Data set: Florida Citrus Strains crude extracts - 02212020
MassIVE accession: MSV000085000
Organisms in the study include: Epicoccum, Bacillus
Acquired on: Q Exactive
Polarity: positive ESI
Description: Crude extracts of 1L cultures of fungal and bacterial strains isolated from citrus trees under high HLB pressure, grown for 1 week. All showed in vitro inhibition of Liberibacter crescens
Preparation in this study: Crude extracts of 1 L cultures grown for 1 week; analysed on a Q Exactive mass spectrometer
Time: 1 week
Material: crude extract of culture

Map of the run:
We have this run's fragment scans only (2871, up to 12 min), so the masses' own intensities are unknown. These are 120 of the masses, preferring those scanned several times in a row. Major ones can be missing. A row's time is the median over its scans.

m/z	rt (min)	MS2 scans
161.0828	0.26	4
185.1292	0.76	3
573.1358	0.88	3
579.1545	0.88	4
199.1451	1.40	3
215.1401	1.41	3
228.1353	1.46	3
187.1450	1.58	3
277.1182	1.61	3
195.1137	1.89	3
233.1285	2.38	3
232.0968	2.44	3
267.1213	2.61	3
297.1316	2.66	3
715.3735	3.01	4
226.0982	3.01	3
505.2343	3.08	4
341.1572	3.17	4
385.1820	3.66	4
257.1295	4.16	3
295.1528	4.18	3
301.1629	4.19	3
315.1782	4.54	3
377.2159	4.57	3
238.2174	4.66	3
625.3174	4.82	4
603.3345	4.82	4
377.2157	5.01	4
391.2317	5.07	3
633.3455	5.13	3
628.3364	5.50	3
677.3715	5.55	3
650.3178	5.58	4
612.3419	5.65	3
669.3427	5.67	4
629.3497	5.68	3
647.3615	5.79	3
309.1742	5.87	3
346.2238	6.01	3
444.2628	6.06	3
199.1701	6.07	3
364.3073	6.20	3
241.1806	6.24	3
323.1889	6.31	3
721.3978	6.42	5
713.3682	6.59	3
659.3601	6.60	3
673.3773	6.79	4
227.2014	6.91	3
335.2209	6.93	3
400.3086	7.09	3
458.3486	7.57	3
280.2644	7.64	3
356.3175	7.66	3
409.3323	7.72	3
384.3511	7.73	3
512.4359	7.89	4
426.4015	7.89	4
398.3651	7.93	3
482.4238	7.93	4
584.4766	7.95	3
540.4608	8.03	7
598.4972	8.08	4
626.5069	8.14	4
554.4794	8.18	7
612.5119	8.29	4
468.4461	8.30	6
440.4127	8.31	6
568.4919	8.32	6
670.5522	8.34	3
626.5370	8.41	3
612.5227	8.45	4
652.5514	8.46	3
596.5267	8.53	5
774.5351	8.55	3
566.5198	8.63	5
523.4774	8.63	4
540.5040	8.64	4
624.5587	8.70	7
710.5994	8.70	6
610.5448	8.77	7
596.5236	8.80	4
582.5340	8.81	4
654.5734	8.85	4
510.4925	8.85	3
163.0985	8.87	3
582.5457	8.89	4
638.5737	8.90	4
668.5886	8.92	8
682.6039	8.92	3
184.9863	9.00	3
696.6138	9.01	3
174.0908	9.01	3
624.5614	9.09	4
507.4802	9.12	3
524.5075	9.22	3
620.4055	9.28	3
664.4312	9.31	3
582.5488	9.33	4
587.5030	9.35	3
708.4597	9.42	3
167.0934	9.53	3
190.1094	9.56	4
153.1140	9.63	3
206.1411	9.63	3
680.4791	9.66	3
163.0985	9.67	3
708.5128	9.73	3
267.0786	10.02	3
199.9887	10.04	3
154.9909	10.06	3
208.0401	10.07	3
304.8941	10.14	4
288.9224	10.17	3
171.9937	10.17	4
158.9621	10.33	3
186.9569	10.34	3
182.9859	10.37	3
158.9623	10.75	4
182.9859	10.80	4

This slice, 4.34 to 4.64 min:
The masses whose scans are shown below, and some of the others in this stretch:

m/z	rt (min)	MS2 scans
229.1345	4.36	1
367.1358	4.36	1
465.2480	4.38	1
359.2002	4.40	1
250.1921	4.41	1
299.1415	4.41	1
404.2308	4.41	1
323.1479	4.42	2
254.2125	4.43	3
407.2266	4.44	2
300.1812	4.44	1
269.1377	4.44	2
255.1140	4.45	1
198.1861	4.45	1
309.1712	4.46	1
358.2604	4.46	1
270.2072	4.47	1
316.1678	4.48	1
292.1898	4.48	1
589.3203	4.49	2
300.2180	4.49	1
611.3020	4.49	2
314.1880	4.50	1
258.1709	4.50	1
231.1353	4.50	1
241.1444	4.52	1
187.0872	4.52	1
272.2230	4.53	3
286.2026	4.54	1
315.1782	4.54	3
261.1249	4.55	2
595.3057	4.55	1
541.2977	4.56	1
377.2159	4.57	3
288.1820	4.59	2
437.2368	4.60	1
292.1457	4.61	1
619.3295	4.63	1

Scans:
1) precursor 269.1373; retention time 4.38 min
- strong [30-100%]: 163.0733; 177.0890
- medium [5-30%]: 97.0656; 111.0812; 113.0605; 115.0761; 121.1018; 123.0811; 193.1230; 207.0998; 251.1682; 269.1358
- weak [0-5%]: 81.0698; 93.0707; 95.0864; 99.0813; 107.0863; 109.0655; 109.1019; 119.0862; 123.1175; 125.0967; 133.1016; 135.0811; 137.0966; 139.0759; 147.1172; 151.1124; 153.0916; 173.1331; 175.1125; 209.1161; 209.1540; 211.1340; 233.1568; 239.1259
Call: Best ion formula, uncertain: C12H22NaO5+. The call may need more than this one scan.
Peak formulas, by exact mass: 95.0864: C7H11+ (loss of C5H11NaO5) | 97.0656: C6H9O+ (loss of C6H13NaO4) | 107.0863: C8H11+ | 109.1019: C8H13+ (loss of C4H9NaO5) | 111.0812: C7H11O+ (loss of C5H11NaO4) | 113.0605: C6H9O2+ (loss of C6H13NaO3) | 115.0761: C6H11O2+ (loss of C6H11NaO3) | 121.1018: C9H13+ | 123.0811: C8H11O+ | 125.0967: C8H13O+ (loss of C4H9NaO4) | 139.0759: C8H11O2+ | 151.1124: C10H15O+ | 163.0733: C8H12NaO2+ (loss of C4H10O3) | 177.0890: C9H14NaO2+ (loss of C3H8O3) | 193.1230: C12H17O2+ | 207.0998: C10H16NaO3+ (loss of C2H6O2) | 211.1340: C12H19O3+ | 269.1358: C12H22NaO5+ precursor

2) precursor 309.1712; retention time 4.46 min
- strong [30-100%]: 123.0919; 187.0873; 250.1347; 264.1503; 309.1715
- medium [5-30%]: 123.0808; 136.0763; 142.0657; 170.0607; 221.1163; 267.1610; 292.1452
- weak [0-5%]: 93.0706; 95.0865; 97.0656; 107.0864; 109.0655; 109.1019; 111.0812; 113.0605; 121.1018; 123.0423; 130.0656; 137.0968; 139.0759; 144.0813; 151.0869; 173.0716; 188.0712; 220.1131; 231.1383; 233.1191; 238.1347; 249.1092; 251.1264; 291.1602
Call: Mass differences fit NH3 to 292.1452, CH3NO to 264.1503. Tentative formulas, best first: C18H21N4O+ 0.62. The first would be C18H20N4O as [M+H]+. Under C18H21N4O+: assigned product ions: 292.1452 C18H18N3O+, 267.1610 C16H19N4+, 264.1503 C17H18N3+, 250.1347 C16H16N3+, 187.0873 C11H11N2O+, 170.0607 C11H8NO+, 142.0657 C10H8N+, 136.0763 C8H10NO+, 123.0919 C7H11N2+, 123.0808 C8H11O+, 97.0656 C6H9O+. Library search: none.

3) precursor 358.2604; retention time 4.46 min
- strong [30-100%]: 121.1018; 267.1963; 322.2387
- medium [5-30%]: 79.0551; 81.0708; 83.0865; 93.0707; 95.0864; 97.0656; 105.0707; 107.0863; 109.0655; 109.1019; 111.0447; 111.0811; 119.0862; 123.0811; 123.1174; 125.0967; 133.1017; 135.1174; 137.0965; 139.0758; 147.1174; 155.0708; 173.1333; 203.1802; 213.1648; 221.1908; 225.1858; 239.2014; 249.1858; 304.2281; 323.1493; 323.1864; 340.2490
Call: Best ion formula, uncertain: C19H36NO5+.
Peak formulas, by exact mass: 79.0551: C6H7+ | 81.0708: C6H9+ | 83.0865: C6H11+ | 93.0707: C7H9+ | 95.0864: C7H11+ | 97.0656: C6H9O+ | 105.0707: C8H9+ | 107.0863: C8H11+ | 109.0655: C7H9O+ | 109.1019: C8H13+ | 111.0447: C6H7O2+ | 111.0811: C7H11O+ | 119.0862: C9H11+ | 121.1018: C9H13+ | 123.0811: C8H11O+ | 123.1174: C9H15+ | 125.0967: C8H13O+ | 133.1017: C10H13+ | 135.1174: C10H15+ | 137.0965: C9H13O+ | 139.0758: C8H11O2+ | 147.1174: C11H15+ | 155.0708: C8H11O3+ | 173.1333: C13H17+ | 213.1648: C16H21+ | 221.1908: C15H25O+ (loss of C4H11NO4) | 225.1858: C14H25O2+ (loss of C5H11NO3) | 239.2014: C15H27O2+ (loss of C4H9NO3) | 249.1858: C16H25O2+ | 267.1963: C16H27O3+ (loss of C3H9NO2) | 304.2281: C19H30NO2+ (loss of 3 H2O) | 322.2387: C19H32NO3+ (loss of 2 H2O) | 340.2490: C19H34NO4+ (loss of H2O)

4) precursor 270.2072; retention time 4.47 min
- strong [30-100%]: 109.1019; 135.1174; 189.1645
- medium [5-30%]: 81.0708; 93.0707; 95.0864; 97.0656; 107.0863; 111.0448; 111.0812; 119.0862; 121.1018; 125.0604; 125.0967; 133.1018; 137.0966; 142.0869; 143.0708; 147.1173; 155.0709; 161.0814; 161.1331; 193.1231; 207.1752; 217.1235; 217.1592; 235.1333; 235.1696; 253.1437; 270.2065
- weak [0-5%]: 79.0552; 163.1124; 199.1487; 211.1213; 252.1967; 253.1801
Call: Ion formula C15H28NO3+; adduct and structure open.
Peak formulas, by exact mass: 79.0552: C6H7+ (loss of C9H21NO3) | 81.0708: C6H9+ (loss of C9H19NO3) | 93.0707: C7H9+ (loss of C8H19NO3) | 95.0864: C7H11+ (loss of C8H17NO3) | 97.0656: C6H9O+ (loss of C9H19NO2) | 107.0863: C8H11+ (loss of C7H17NO3) | 109.1019: C8H13+ (loss of C7H15NO3) | 111.0448: C6H7O2+ (loss of C9H21NO) | 111.0812: C7H11O+ (loss of C8H17NO2) | 119.0862: C9H11+ | 121.1018: C9H13+ (loss of C6H15NO3) | 125.0604: C7H9O2+ (loss of C8H19NO) | 125.0967: C8H13O+ (loss of C7H15NO2) | 133.1018: C10H13+ | 135.1174: C10H15+ (loss of C5H13NO3) | 137.0966: C9H13O+ (loss of C6H15NO2) | 143.0708: C7H11O3+ (loss of C8H17N) | 147.1173: C11H15+ | 155.0709: C8H11O3+ (loss of C7H17N) | 161.1331: C12H17+ | 189.1645: C14H21+ | 193.1231: C12H17O2+ | 199.1487: C15H19+ | 207.1752: C14H23O+ (loss of CH5NO2) | 217.1592: C15H21O+ (loss of 2 H2O + NH3) | 235.1696: C15H23O2+ (loss of H2O + NH3) | 253.1801: C15H25O3+ (loss of NH3) | 270.2065: C15H28NO3+ precursor

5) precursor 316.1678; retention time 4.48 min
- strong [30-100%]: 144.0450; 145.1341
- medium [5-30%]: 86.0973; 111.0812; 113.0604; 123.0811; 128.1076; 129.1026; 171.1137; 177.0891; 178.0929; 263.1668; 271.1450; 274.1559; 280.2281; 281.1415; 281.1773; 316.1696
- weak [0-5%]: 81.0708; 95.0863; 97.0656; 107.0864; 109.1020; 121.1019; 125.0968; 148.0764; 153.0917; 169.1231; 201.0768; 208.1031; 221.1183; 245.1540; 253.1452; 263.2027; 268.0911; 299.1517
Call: Low-mass fragments fit 171.1137 C8H15N2O2+, 145.1341 C7H17N2O+, 129.1026 C6H13N2O+, 128.1076 C7H14NO+, 123.0811 C8H11O+, 113.0604 C6H9O2+, 111.0812 C7H11O+, 86.0973 C5H12N+. No formula scored well. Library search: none.

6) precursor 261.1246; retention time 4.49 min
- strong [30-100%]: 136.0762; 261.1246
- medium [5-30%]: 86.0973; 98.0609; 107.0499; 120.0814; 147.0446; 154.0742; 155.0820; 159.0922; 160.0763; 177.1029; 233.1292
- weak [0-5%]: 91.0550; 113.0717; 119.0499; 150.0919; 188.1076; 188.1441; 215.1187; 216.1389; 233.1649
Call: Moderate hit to cyclo(tyrosyl-prolyl), O=C1NC(Cc2ccc(O)cc2)C(=O)N2CCCC12; C14H16N2O3 as [M+H]+. The formula is firmer than the structure. Compound class: Organic acids and derivatives > Carboxylic acids and derivatives.
Peak formulas, by exact mass: 98.0609: C5H8NO+ (loss of C9H9NO2) | 107.0499: C7H7O+ (loss of C7H10N2O2) | 113.0717: C5H9N2O+ (loss of C9H8O2) | 119.0499: C8H7O+ (loss of C6H10N2O2) | 136.0762: C8H10NO+ (loss of C6H7NO2) | 147.0446: C9H7O2+ (loss of C5H10N2O) | 155.0820: C7H11N2O2+ (loss of C7H6O) | 188.1076: C12H14NO+ (loss of C2H3NO2) | 233.1292: C13H17N2O2+ (loss of CO) | 261.1246: C14H17N2O3+ precursor

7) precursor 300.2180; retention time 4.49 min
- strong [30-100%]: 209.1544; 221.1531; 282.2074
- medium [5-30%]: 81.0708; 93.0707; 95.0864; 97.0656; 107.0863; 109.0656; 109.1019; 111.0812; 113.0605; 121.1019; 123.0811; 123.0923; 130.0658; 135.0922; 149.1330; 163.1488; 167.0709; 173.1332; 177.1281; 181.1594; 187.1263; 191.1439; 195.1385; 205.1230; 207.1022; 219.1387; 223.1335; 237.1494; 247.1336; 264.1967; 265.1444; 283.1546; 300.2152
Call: Best ion formula, uncertain: C16H30NO4+.
Peak formulas, by exact mass: 81.0708: C6H9+ | 93.0707: C7H9+ | 95.0864: C7H11+ | 97.0656: C6H9O+ | 107.0863: C8H11+ (loss of C8H19NO4) | 109.0656: C7H9O+ (loss of C9H21NO3) | 109.1019: C8H13+ (loss of C8H17NO4) | 111.0812: C7H11O+ (loss of C9H19NO3) | 113.0605: C6H9O2+ (loss of C10H21NO2) | 121.1019: C9H13+ (loss of C7H17NO4) | 123.0811: C8H11O+ (loss of C8H19NO3) | 130.0658: C9H8N+ | 149.1330: C11H17+ (loss of C5H13NO4) | 163.1488: C12H19+ (loss of C4H11NO4) | 173.1332: C13H17+ | 181.1594: C12H21O+ (loss of C4H9NO3) | 191.1439: C13H19O+ | 195.1385: C12H19O2+ (loss of C4H11NO2) | 205.1230: C13H17O2+ | 209.1544: C13H21O2+ (loss of C3H9NO2) | 219.1387: C14H19O2+ | 223.1335: C13H19O3+ | 237.1494: C14H21O3+ | 264.1967: C16H26NO2+ (loss of 2 H2O) | 282.2074: C16H28NO3+ (loss of H2O) | 300.2152: C16H30NO4+ precursor

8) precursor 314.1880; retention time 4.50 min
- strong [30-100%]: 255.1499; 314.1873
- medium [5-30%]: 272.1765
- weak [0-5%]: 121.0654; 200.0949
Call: Ion C18H24N3O2+, likely [M+H]+ of C18H23N3O2; structure open.
Peak formulas, by exact mass: 255.1499: C16H19N2O+ (loss of C2H5NO) | 272.1765: C16H22N3O+ (loss of C2H2O) | 314.1873: C18H24N3O2+ precursor

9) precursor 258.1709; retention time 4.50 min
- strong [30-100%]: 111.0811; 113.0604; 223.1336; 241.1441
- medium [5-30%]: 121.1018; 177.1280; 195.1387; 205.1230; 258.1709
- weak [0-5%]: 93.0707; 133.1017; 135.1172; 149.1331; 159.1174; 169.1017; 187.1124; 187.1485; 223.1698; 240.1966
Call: Ion formula C13H24NO4+; adduct and structure open. Likely class: Lactones.
Peak formulas, by exact mass: 111.0811: C7H11O+ (loss of C6H13NO3) | 113.0604: C6H9O2+ (loss of C7H15NO2) | 121.1018: C9H13+ (loss of C4H11NO4) | 177.1280: C12H17O+ | 187.1124: C13H15O+ | 195.1387: C12H19O2+ (loss of CH5NO2) | 205.1230: C13H17O2+ (loss of 2 H2O + NH3) | 223.1336: C13H19O3+ (loss of H2O + NH3) | 241.1441: C13H21O4+ (loss of NH3) | 258.1709: C13H24NO4+ precursor

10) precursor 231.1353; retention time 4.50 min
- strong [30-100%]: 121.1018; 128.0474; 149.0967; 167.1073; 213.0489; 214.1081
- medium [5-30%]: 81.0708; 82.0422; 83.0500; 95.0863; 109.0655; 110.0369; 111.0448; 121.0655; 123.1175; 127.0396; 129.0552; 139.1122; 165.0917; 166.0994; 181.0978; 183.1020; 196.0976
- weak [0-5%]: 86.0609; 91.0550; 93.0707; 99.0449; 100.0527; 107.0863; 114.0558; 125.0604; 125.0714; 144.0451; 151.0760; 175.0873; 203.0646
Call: Ion C10H19N2O4+, likely [M+NH4]+ of C10H15NO4; structure open.
Peak formulas, by exact mass: 81.0708: C6H9+ (loss of C4H10N2O4) | 83.0500: C5H7O+ (loss of C5H12N2O3) | 95.0863: C7H11+ (loss of C3H8N2O4) | 107.0863: C8H11+ (loss of C2H8N2O4) | 109.0655: C7H9O+ (loss of C3H10N2O3) | 110.0369: C6H6O2+• | 111.0448: C6H7O2+ (loss of C4H12N2O2) | 121.0655: C8H9O+ | 121.1018: C9H13+ (loss of CH6N2O4) | 123.1175: C9H15+ (loss of CH4N2O4) | 127.0396: C6H7O3+ (loss of C4H12N2O) | 129.0552: C6H9O3+ (loss of C4H10N2O) | 139.1122: C9H15O+ (loss of CH4N2O3) | 181.0978: C9H13N2O2+ | 196.0976: C10H14NO3+ (loss of H2O + NH3) | 214.1081: C10H16NO4+ (loss of NH3)

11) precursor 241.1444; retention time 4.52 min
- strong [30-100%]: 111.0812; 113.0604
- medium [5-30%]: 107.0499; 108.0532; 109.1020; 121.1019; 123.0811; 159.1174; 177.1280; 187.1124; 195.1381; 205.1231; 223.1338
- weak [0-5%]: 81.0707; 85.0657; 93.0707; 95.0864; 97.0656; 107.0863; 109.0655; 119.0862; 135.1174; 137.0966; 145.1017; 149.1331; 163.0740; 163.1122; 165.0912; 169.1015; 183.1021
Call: Ion formula C13H21O4+; adduct and structure open.
Peak formulas, by exact mass: 107.0499: C7H7O+ (loss of C6H14O3) | 109.1020: C8H13+ (loss of C5H8O4) | 111.0812: C7H11O+ (loss of C6H10O3) | 113.0604: C6H9O2+ (loss of C7H12O2) | 121.1019: C9H13+ (loss of C4H8O4) | 123.0811: C8H11O+ (loss of C5H10O3) | 135.1174: C10H15+ (loss of C3H6O4) | 159.1174: C12H15+ | 177.1280: C12H17O+ (loss of CH2O2 + H2O) | 187.1124: C13H15O+ (loss of 3 H2O) | 195.1381: C12H19O2+ (loss of CH2O2) | 205.1231: C13H17O2+ (loss of 2 H2O) | 223.1338: C13H19O3+ (loss of H2O)

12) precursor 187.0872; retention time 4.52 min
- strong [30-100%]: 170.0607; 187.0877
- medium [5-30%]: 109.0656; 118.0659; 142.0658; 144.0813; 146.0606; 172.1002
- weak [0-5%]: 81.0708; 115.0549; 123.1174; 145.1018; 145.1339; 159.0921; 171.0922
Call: Ion formula C11H11N2O+; adduct and structure open. This scan alone may not settle the call.
Peak formulas, by exact mass: 109.0656: C7H9O+ (loss of C4H2N2) | 115.0549: C9H7+ (loss of C2H4N2O) | 118.0659: C8H8N+ (loss of C3H3NO) | 142.0658: C10H8N+ (loss of CH3NO) | 144.0813: C10H10N+ (loss of HNCO) | 146.0606: C9H8NO+ (loss of C2H3N) | 170.0607: C11H8NO+ (loss of NH3) | 187.0877: C11H11N2O+ precursor

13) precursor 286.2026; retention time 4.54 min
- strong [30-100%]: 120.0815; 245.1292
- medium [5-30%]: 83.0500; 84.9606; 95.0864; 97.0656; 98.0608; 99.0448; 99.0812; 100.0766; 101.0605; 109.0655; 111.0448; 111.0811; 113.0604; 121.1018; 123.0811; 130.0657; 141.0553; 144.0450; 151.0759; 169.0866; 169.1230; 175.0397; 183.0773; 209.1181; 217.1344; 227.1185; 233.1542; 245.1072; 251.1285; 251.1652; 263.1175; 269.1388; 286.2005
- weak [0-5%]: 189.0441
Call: Best ion formula, uncertain: C15H28NO4+. This scan alone may not settle the call.
Peak formulas, by exact mass: 83.0500: C5H7O+ | 95.0864: C7H11+ (loss of C8H17NO4) | 97.0656: C6H9O+ (loss of C9H19NO3) | 99.0448: C5H7O2+ (loss of C10H21NO2) | 99.0812: C6H11O+ (loss of C9H17NO3) | 101.0605: C5H9O2+ (loss of C10H19NO2) | 109.0655: C7H9O+ (loss of C8H19NO3) | 111.0448: C6H7O2+ (loss of C9H21NO2) | 111.0811: C7H11O+ (loss of C8H17NO3) | 113.0604: C6H9O2+ (loss of C9H19NO2) | 121.1018: C9H13+ (loss of C6H15NO4) | 123.0811: C8H11O+ (loss of C7H17NO3) | 141.0553: C7H9O3+ (loss of C8H19NO) | 151.0759: C9H11O2+ | 169.0866: C9H13O3+ (loss of C6H15NO) | 169.1230: C10H17O2+ (loss of C5H11NO2) | 209.1181: C12H17O3+ | 233.1542: C15H21O2+ (loss of 2 H2O + NH3) | 251.1652: C15H23O3+ (loss of H2O + NH3) | 286.2005: C15H28NO4+ precursor

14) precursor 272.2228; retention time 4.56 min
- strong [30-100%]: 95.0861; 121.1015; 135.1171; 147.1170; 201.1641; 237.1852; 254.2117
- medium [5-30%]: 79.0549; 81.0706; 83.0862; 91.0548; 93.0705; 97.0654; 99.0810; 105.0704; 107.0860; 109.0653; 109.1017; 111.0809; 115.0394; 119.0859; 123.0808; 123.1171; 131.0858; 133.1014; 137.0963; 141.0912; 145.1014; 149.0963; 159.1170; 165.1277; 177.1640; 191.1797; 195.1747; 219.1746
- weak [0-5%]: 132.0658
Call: Ion formula C15H30NO3+; adduct and structure open.
Peak formulas, by exact mass: 79.0549: C6H7+ | 81.0706: C6H9+ (loss of C9H21NO3) | 83.0862: C6H11+ (loss of C9H19NO3) | 91.0548: C7H7+ | 93.0705: C7H9+ | 95.0861: C7H11+ (loss of C8H19NO3) | 97.0654: C6H9O+ (loss of C9H21NO2) | 99.0810: C6H11O+ (loss of C9H19NO2) | 105.0704: C8H9+ | 107.0860: C8H11+ | 109.0653: C7H9O+ | 109.1017: C8H13+ (loss of C7H17NO3) | 111.0809: C7H11O+ (loss of C8H19NO2) | 115.0394: C5H7O3+ (loss of C10H23N) | 119.0859: C9H11+ | 121.1015: C9H13+ | 123.0808: C8H11O+ | 123.1171: C9H15+ (loss of C6H15NO3) | 131.0858: C10H11+ | 133.1014: C10H13+ | 135.1171: C10H15+ | 137.0963: C9H13O+ | 141.0912: C8H13O2+ (loss of C7H17NO) | 145.1014: C11H13+ | 147.1170: C11H15+ | 149.0963: C10H13O+ | 159.1170: C12H15+ | 177.1640: C13H21+ | 191.1797: C14H23+ | 195.1747: C13H23O+ (loss of C2H7NO2) | 201.1641: C15H21+ | 219.1746: C15H23O+ (loss of 2 H2O + NH3) | 237.1852: C15H25O2+ (loss of H2O + NH3) | 254.2117: C15H28NO2+ (loss of H2O)

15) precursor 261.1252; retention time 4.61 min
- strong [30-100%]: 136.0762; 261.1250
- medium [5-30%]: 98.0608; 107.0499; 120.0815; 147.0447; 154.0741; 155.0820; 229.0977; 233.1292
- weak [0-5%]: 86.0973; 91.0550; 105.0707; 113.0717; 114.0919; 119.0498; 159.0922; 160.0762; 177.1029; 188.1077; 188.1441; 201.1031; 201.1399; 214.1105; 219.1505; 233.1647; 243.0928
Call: Formula C14H16N2O3, ion [M+H]+. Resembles cyclo(tyrosyl-prolyl) (O=C1NC(Cc2ccc(O)cc2)C(=O)N2CCCC12) but not peak for peak; possibly an isomer. (Organic acids and derivatives > Carboxylic acids and derivatives).
Peak formulas, by exact mass: 98.0608: C5H8NO+ (loss of C9H9NO2) | 107.0499: C7H7O+ (loss of C7H10N2O2) | 113.0717: C5H9N2O+ (loss of C9H8O2) | 119.0498: C8H7O+ (loss of C6H10N2O2) | 136.0762: C8H10NO+ (loss of C6H7NO2) | 147.0447: C9H7O2+ (loss of C5H10N2O) | 155.0820: C7H11N2O2+ (loss of C7H6O) | 188.1077: C12H14NO+ (loss of C2H3NO2) | 233.1292: C13H17N2O2+ (loss of CO) | 261.1250: C14H17N2O3+ precursor

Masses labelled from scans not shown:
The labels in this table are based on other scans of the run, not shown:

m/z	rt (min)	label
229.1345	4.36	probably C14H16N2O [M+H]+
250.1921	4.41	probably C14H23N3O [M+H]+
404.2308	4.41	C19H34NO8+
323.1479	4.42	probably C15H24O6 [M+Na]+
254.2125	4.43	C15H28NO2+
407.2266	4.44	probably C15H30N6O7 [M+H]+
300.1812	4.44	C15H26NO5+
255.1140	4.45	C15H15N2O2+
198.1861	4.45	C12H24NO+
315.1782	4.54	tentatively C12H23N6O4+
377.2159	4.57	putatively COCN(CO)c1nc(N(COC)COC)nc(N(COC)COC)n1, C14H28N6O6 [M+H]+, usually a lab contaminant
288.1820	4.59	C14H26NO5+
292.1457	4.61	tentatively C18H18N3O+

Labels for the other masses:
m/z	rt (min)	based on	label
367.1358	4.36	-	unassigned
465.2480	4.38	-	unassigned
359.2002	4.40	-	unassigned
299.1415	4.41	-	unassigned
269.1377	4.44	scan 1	tentatively C12H22NaO5+
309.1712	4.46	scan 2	unassigned
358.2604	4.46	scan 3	tentatively C19H36NO5+
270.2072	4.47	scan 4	C15H28NO3+
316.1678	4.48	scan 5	unassigned
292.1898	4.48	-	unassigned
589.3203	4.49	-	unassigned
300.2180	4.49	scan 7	tentatively C16H30NO4+
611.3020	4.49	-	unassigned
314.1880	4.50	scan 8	probably C18H23N3O2 [M+H]+
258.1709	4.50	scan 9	C13H24NO4+
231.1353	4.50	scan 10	probably C10H15NO4 [M+NH4]+
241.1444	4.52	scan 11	C13H21O4+
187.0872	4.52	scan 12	probably C11H11N2O+
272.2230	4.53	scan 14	C15H30NO3+
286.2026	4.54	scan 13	tentatively C15H28NO4+
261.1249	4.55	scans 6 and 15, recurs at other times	tentatively cyclo(tyrosyl-prolyl) or an isomer, C14H16N2O3 [M+H]+ (perhaps background, or a peak's tail)
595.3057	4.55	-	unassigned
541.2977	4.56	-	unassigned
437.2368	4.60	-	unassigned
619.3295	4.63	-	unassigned